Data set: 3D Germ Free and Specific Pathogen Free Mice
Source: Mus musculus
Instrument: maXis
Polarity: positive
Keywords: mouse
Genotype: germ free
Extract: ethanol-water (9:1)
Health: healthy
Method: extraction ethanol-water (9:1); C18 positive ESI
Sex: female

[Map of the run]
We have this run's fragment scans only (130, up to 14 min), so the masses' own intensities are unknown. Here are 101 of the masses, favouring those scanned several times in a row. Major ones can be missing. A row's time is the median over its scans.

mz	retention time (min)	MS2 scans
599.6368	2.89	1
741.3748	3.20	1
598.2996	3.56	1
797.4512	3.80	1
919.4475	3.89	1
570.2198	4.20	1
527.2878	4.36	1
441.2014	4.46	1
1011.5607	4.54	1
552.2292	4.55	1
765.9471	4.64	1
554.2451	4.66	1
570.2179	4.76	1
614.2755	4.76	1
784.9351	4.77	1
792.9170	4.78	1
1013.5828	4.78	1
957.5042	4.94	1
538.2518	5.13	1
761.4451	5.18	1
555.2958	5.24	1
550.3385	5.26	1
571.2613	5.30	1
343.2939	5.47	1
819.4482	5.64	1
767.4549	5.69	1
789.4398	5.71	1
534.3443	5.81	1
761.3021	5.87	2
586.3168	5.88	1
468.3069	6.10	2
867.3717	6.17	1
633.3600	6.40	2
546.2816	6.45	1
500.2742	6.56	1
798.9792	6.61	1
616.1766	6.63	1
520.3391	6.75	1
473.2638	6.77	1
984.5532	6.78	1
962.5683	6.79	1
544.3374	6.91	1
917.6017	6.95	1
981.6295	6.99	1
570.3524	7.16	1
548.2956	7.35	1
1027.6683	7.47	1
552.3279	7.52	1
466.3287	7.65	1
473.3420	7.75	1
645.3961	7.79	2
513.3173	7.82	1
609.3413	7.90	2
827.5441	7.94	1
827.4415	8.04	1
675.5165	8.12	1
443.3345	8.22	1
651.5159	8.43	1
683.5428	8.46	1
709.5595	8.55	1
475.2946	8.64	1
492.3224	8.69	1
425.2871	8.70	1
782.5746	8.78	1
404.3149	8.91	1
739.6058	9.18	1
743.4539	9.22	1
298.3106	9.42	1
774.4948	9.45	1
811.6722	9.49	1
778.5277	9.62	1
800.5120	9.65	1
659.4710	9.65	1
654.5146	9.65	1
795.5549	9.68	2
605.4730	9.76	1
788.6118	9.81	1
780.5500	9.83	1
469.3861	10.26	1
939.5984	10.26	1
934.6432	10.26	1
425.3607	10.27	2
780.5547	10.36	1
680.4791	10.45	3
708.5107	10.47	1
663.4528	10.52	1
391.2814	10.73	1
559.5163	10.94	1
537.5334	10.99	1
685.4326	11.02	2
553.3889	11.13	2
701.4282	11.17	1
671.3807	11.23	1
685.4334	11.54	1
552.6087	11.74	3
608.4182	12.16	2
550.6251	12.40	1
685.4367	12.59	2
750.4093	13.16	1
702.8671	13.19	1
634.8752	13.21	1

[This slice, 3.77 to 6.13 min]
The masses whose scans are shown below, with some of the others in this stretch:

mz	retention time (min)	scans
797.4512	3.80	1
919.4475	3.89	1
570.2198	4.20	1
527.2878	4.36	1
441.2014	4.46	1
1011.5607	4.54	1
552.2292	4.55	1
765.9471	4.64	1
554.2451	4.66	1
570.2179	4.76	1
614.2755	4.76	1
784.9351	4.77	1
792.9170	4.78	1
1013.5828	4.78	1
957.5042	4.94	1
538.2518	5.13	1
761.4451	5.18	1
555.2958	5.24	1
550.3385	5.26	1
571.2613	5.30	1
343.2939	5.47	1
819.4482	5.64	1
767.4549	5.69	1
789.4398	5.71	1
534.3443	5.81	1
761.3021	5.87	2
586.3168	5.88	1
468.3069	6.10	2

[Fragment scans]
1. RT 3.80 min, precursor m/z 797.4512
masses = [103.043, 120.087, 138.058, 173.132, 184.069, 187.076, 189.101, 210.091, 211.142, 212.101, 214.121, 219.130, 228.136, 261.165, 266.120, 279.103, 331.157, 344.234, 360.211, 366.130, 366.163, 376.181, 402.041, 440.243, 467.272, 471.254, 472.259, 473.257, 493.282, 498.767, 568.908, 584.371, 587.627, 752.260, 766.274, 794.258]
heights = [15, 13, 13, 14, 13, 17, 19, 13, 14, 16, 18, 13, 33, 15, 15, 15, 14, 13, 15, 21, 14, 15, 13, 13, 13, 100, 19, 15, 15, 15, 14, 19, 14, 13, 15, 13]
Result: Best ion formula, uncertain: C35H61N10O11+. A better scan would help confirm this. Estimated probability 0.71.
Peak formulas, by exact mass: 103.043 C7H5N+•; 173.132 C13H17+; 187.076 C12H11O2+; 210.091 C14H12NO+; 279.103 C18H15O3+; 344.234 C20H30N3O2+

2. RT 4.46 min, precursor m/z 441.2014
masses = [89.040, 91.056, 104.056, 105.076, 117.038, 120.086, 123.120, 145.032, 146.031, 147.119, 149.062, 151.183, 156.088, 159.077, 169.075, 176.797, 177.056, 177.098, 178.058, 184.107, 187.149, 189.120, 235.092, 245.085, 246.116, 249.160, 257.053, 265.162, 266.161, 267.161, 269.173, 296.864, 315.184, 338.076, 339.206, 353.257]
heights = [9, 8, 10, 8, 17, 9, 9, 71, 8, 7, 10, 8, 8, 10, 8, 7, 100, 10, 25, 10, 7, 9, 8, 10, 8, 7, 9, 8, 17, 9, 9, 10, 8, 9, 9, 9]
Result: Likely Diferuloyl putrescine, COc1cc(C=CC(=O)NCCCCNC(=O)C=Cc2ccc(O)c(OC)c2)ccc1O or a close isomer (C24H28N2O6, [M+H]+).

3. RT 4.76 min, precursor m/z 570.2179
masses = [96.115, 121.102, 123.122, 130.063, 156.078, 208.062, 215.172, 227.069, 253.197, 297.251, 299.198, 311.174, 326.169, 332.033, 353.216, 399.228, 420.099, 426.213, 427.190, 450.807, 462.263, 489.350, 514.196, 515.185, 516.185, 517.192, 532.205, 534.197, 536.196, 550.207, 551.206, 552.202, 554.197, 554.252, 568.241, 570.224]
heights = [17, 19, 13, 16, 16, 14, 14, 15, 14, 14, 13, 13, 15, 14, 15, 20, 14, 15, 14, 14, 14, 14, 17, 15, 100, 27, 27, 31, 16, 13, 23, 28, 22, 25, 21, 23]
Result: Precursor loses 2 H2O to 534.197, 3 H2O to 516.185. By mass alone: 121.102 C9H13+.

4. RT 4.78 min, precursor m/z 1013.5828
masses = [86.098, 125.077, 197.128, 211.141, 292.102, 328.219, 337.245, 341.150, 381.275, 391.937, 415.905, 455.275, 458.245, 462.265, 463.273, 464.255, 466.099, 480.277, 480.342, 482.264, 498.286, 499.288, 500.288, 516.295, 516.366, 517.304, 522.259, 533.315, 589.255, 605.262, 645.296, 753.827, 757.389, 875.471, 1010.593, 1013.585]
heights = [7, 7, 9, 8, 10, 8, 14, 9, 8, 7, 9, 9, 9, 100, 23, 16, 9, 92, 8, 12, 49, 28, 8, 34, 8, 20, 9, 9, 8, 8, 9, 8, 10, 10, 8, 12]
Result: Best ion formula, uncertain: C52H89N2O13S2+. Another ion of the same compound would help confirm this. Estimated probability 0.77.
Peak formulas, by exact mass: 197.128 C10H17N2O2+; 341.150 C19H21N2O4+; 381.275 C21H37N2O4+; 391.937 C11H6NO11S2+; 875.471 C43H75N2O12S2+; 1013.585 C52H89N2O13S2+ precursor

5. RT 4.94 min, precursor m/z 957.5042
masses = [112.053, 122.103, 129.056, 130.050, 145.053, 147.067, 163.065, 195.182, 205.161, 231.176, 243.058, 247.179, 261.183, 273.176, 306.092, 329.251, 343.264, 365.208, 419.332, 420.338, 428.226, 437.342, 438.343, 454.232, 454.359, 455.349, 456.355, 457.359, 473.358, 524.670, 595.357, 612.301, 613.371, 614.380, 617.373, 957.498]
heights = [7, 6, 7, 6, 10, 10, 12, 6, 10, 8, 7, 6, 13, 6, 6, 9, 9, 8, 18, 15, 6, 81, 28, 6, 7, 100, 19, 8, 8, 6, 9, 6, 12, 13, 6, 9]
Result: Ion formula C48H77O19+; adduct and structure open. A better scan would help confirm this. Estimated probability 0.96.
Peak formulas, by exact mass: 343.264 C23H35O2+; 419.332 C30H43O+; 420.338 C30H44O+•; 437.342 C30H45O2+; 455.349 C30H47O3+; 613.371 C36H53O8+; 614.380 C36H54O8+•; 617.373 C28H57O14+; 957.498 C48H77O19+ precursor
Possible structures (probability): CC1OC(OC2C(OC3C(OC4CCC5(C)C(CCC6(C)C5C(=O)C=C5C7CC(C)(C)CC(O)C7(C)CCC56C)C4(C)CO)OC(C(=O)O)C(O)C3O)OC(CO)C(O)C2O)C(O)C(O)C1O as [M+H]+: 13%; CC1OC(OC2CC(C)(C)CC3C4=CC(=O)C5C6(C)CCC(OC7OC(C(=O)O)C(O)C(O)C7OC7OC(CO)C(O)C(O)C7O)C(C)(CO)C6CCC5(C)C4(C)CCC23C)C(O)C(O)C1O as [M+H]+: 4%; CC1OC(OC2C(OC3C(OC4CCC5(C)C(CCC6(C)C5CC=C5C7CC(C)(CO)C(O)C(O)C7(C)CCC56C)C4(C)CO)OC(C(=O)O)C(O)C3O)OC(CO)C(O)C2O)C(O)C(O)C1O as [M+H-H2O]+: 3%; CC1OC(OC2C(OC3C(OC4CCC5(C)C(CCC6(C)C5CC=C5C7CC(C)(C)CC(O)C7(C)CC(=O)C56C)C4(C)CO)OC(C(=O)O)C(O)C3O)OC(CO)C(O)C2O)C(O)C(O)C1O as [M+H]+: 3%; CC1OC(OC2C(OC3C(OC4CCC5(C)C(CCC6(C)C5CC=C5C7CC8(C)CC(OC8O)C7(C)CCC56C)C4(C)CO)OC(C(=O)O)C(O)C3O)OC(CO)C(O)C2O)C(O)C(O)C1O as [M+H]+: 3%; other: 74%

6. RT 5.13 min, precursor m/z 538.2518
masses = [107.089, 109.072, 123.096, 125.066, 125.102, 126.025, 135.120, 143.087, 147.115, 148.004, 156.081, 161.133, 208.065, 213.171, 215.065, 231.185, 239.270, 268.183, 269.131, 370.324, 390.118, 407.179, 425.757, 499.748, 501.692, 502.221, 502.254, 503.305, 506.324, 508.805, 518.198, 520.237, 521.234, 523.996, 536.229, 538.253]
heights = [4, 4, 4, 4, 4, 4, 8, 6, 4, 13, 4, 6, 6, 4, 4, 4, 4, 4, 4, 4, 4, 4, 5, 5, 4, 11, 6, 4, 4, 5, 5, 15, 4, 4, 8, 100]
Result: By mass alone: 161.133 C12H17+, 156.081 C11H10N+.

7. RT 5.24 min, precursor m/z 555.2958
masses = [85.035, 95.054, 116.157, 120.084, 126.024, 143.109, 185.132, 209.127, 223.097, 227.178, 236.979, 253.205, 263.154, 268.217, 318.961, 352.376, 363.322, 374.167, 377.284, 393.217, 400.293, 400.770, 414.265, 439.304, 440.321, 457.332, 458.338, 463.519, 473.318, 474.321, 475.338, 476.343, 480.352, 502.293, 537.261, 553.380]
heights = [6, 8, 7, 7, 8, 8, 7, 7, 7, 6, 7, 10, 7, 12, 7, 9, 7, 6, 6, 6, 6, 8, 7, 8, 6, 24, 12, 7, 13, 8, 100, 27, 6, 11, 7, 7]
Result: Likely formula C27H48O8S ([M+Na]+, ion C27H48NaO8S+). Estimated probability 0.81. Class: Steroids and steroid derivatives.
Peak formulas, by exact mass: 185.132 C14H17+; 223.097 C12H15O4+; 363.322 C22H44NaO2+; 475.338 C27H48NaO5+ (SO3 lost)

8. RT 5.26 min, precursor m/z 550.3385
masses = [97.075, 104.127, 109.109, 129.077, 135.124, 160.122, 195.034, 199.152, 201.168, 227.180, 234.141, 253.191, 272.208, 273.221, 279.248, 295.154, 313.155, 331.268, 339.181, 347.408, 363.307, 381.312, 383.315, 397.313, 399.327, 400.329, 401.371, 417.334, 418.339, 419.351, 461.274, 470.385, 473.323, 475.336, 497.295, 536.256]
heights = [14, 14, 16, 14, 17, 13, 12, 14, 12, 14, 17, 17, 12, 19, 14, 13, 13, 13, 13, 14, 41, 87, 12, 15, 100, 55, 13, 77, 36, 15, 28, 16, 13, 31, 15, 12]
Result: Appears at about the same time as scan 7, and together they fit one molecule, C27H48O8S, as [M+Na]+ there and [M+NH4]+ here. That would make the ion C27H52NO8S+.

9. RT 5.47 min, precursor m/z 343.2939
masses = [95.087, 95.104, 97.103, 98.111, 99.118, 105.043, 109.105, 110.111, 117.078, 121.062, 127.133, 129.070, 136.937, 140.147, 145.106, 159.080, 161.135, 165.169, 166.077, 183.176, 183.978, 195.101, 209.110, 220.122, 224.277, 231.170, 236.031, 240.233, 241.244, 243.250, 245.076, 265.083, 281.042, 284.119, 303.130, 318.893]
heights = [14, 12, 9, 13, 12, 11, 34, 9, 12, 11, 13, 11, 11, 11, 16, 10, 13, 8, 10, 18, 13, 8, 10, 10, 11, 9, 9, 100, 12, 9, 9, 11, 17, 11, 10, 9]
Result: Best ion formula, uncertain: C19H39N2O3+. Much of the strong signal is not assigned to this ion.

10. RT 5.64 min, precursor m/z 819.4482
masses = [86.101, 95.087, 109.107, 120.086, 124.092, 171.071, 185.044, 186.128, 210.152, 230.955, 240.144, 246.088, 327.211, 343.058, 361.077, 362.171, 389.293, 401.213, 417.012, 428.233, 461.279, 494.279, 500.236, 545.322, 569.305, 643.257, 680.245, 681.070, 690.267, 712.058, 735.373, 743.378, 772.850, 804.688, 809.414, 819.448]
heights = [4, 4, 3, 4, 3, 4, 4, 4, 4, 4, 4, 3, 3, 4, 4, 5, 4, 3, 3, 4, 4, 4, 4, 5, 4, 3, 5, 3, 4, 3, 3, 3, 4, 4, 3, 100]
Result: Best ion formula, uncertain: C42H68NaO14+. A better scan would help confirm this.

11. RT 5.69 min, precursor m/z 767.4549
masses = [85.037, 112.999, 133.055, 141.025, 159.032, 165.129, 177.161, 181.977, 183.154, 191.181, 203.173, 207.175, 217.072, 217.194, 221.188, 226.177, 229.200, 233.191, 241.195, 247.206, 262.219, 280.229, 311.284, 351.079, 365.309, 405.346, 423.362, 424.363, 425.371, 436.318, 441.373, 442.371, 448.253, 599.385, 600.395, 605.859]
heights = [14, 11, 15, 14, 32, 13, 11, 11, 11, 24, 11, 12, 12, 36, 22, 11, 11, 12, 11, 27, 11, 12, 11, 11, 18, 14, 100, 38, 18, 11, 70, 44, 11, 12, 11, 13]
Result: Ion formula C41H67O13+; adduct and structure open. A better scan would help confirm this.

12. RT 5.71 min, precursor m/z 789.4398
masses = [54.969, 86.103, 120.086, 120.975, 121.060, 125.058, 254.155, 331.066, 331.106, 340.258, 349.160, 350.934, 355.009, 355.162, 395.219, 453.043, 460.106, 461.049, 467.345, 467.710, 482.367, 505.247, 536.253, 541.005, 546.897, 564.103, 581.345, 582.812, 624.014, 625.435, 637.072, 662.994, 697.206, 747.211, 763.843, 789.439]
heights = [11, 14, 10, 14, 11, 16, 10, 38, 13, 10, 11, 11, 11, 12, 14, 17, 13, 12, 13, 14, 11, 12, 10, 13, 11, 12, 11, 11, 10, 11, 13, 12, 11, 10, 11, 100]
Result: Best ion formula, uncertain: C41H66NaO13+. A better scan would help confirm this.

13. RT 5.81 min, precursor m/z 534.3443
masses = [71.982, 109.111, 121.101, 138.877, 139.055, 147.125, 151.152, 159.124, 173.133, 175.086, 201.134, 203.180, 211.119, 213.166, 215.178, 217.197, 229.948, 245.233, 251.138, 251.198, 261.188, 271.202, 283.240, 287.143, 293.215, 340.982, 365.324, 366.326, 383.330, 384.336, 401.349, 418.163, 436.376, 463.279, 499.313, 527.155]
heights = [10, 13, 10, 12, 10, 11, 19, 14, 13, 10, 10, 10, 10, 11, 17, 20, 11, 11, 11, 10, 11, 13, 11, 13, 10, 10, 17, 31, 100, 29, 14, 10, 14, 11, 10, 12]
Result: Best ion formula, uncertain: C27H52NO7S+. Another ion of the same compound would help confirm this.

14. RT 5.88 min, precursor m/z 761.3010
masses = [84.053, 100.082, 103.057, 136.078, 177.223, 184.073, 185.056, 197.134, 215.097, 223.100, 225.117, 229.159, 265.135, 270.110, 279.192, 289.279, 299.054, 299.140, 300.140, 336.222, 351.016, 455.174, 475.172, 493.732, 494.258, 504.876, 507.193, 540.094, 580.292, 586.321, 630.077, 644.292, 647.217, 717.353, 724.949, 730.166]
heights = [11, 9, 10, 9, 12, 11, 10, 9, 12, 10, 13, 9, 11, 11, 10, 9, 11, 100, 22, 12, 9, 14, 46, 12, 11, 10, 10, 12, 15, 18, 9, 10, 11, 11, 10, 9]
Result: [M+H]+ of C39H44N4O12; a weak lead is Bilirubin glucuronide, C=CC1=C(C)C(=Cc2[nH]c(Cc3[nH]c(C=C4NC(=O)C(C)=C4C=C)c(C)c3CCC(=O)O)c(CCC(=O)OC3OC(C(=O)O)C(O)C(O)C3O)c2C)NC1=O or something close to it. Estimated probability 0.52. Class: Tetrapyrroles and derivatives. A better scan would help confirm this.
Peak formulas, by exact mass: 185.056 C7H9N2O4+; 197.134 C15H17+; 229.159 C16H21O+; 265.135 C17H17N2O+; 279.192 C12H27N2O5+; 299.140 C17H19N2O3+; 475.172 C23H27N2O9+; 580.292 C33H42NO8+; 647.217 C36H31N4O8+
Possible structures for C39H44N4O12 [M+H]+ (probability): Bilirubin glucuronide, C=CC1=C(C)C(=Cc2[nH]c(Cc3[nH]c(C=C4NC(=O)C(C)=C4C=C)c(C)c3CCC(=O)O)c(CCC(=O)OC3OC(C(=O)O)C(O)C(O)C3O)c2C)NC1=O: 19%; mono(glucosyluronic acid)bilirubin, C=CC1=C(C)C(=Cc2[nH]c(Cc3[nH]c(C=C4NC(=O)C(C)=C4C=C)c(C)c3CCC(=O)OC3OC(C(=O)O)C(O)C(O)C3O)c(CCC(=O)O)c2C)NC1=O: 17%; other: 64%

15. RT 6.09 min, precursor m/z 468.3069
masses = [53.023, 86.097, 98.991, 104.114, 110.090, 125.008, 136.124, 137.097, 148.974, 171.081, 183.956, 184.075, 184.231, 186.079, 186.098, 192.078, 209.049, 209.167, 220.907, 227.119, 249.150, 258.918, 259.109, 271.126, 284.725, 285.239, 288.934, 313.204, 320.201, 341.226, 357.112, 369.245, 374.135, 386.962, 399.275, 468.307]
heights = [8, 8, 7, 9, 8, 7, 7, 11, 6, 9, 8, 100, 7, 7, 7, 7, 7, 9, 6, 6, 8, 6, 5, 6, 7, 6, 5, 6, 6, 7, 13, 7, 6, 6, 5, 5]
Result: Best ion formula, uncertain: C22H47NO7P+. Estimated probability 0.86. Class: Glycerophospholipids.
Peak formulas, by exact mass: 86.097 C5H12N+; 171.081 C12H11O+; 184.075 C12H10NO+; 192.078 C7H15NO3P+; 468.307 C22H47NO7P+ precursor

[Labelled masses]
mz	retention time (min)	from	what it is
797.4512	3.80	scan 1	tentatively C35H61N10O11+
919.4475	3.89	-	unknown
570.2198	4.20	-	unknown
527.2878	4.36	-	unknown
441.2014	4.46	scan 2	likely Diferuloyl putrescine or an isomer, C24H28N2O6 [M+H]+
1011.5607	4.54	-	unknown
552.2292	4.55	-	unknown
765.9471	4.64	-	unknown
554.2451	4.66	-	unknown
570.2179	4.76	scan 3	unknown
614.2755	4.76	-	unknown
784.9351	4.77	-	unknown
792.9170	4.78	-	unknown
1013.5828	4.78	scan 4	tentatively C52H89N2O13S2+
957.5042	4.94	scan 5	probably C48H77O19+
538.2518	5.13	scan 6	unknown
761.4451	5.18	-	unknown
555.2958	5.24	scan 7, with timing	probably [M+Na]+ of the molecule that gives 550.3385 (C27H48O8S)
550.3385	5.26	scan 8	probably C27H48O8S [M+NH4]+
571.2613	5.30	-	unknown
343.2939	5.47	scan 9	tentatively C19H39N2O3+ (the spectrum may be mixed)
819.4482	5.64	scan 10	tentatively C42H68NaO14+
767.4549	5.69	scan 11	probably C41H67O13+
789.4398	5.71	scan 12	tentatively C41H66NaO13+
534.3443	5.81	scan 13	tentatively C27H52NO7S+
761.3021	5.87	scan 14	tentatively Bilirubin glucuronide or an isomer, C39H44N4O12 [M+H]+
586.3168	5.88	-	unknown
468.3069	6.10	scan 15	tentatively C22H47NO7P+

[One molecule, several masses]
- At 5.26 min, 2 masses probably come from one molecule, C27H48O8S: 550.3385 [M+NH4]+ and 555.2958 [M+Na]+.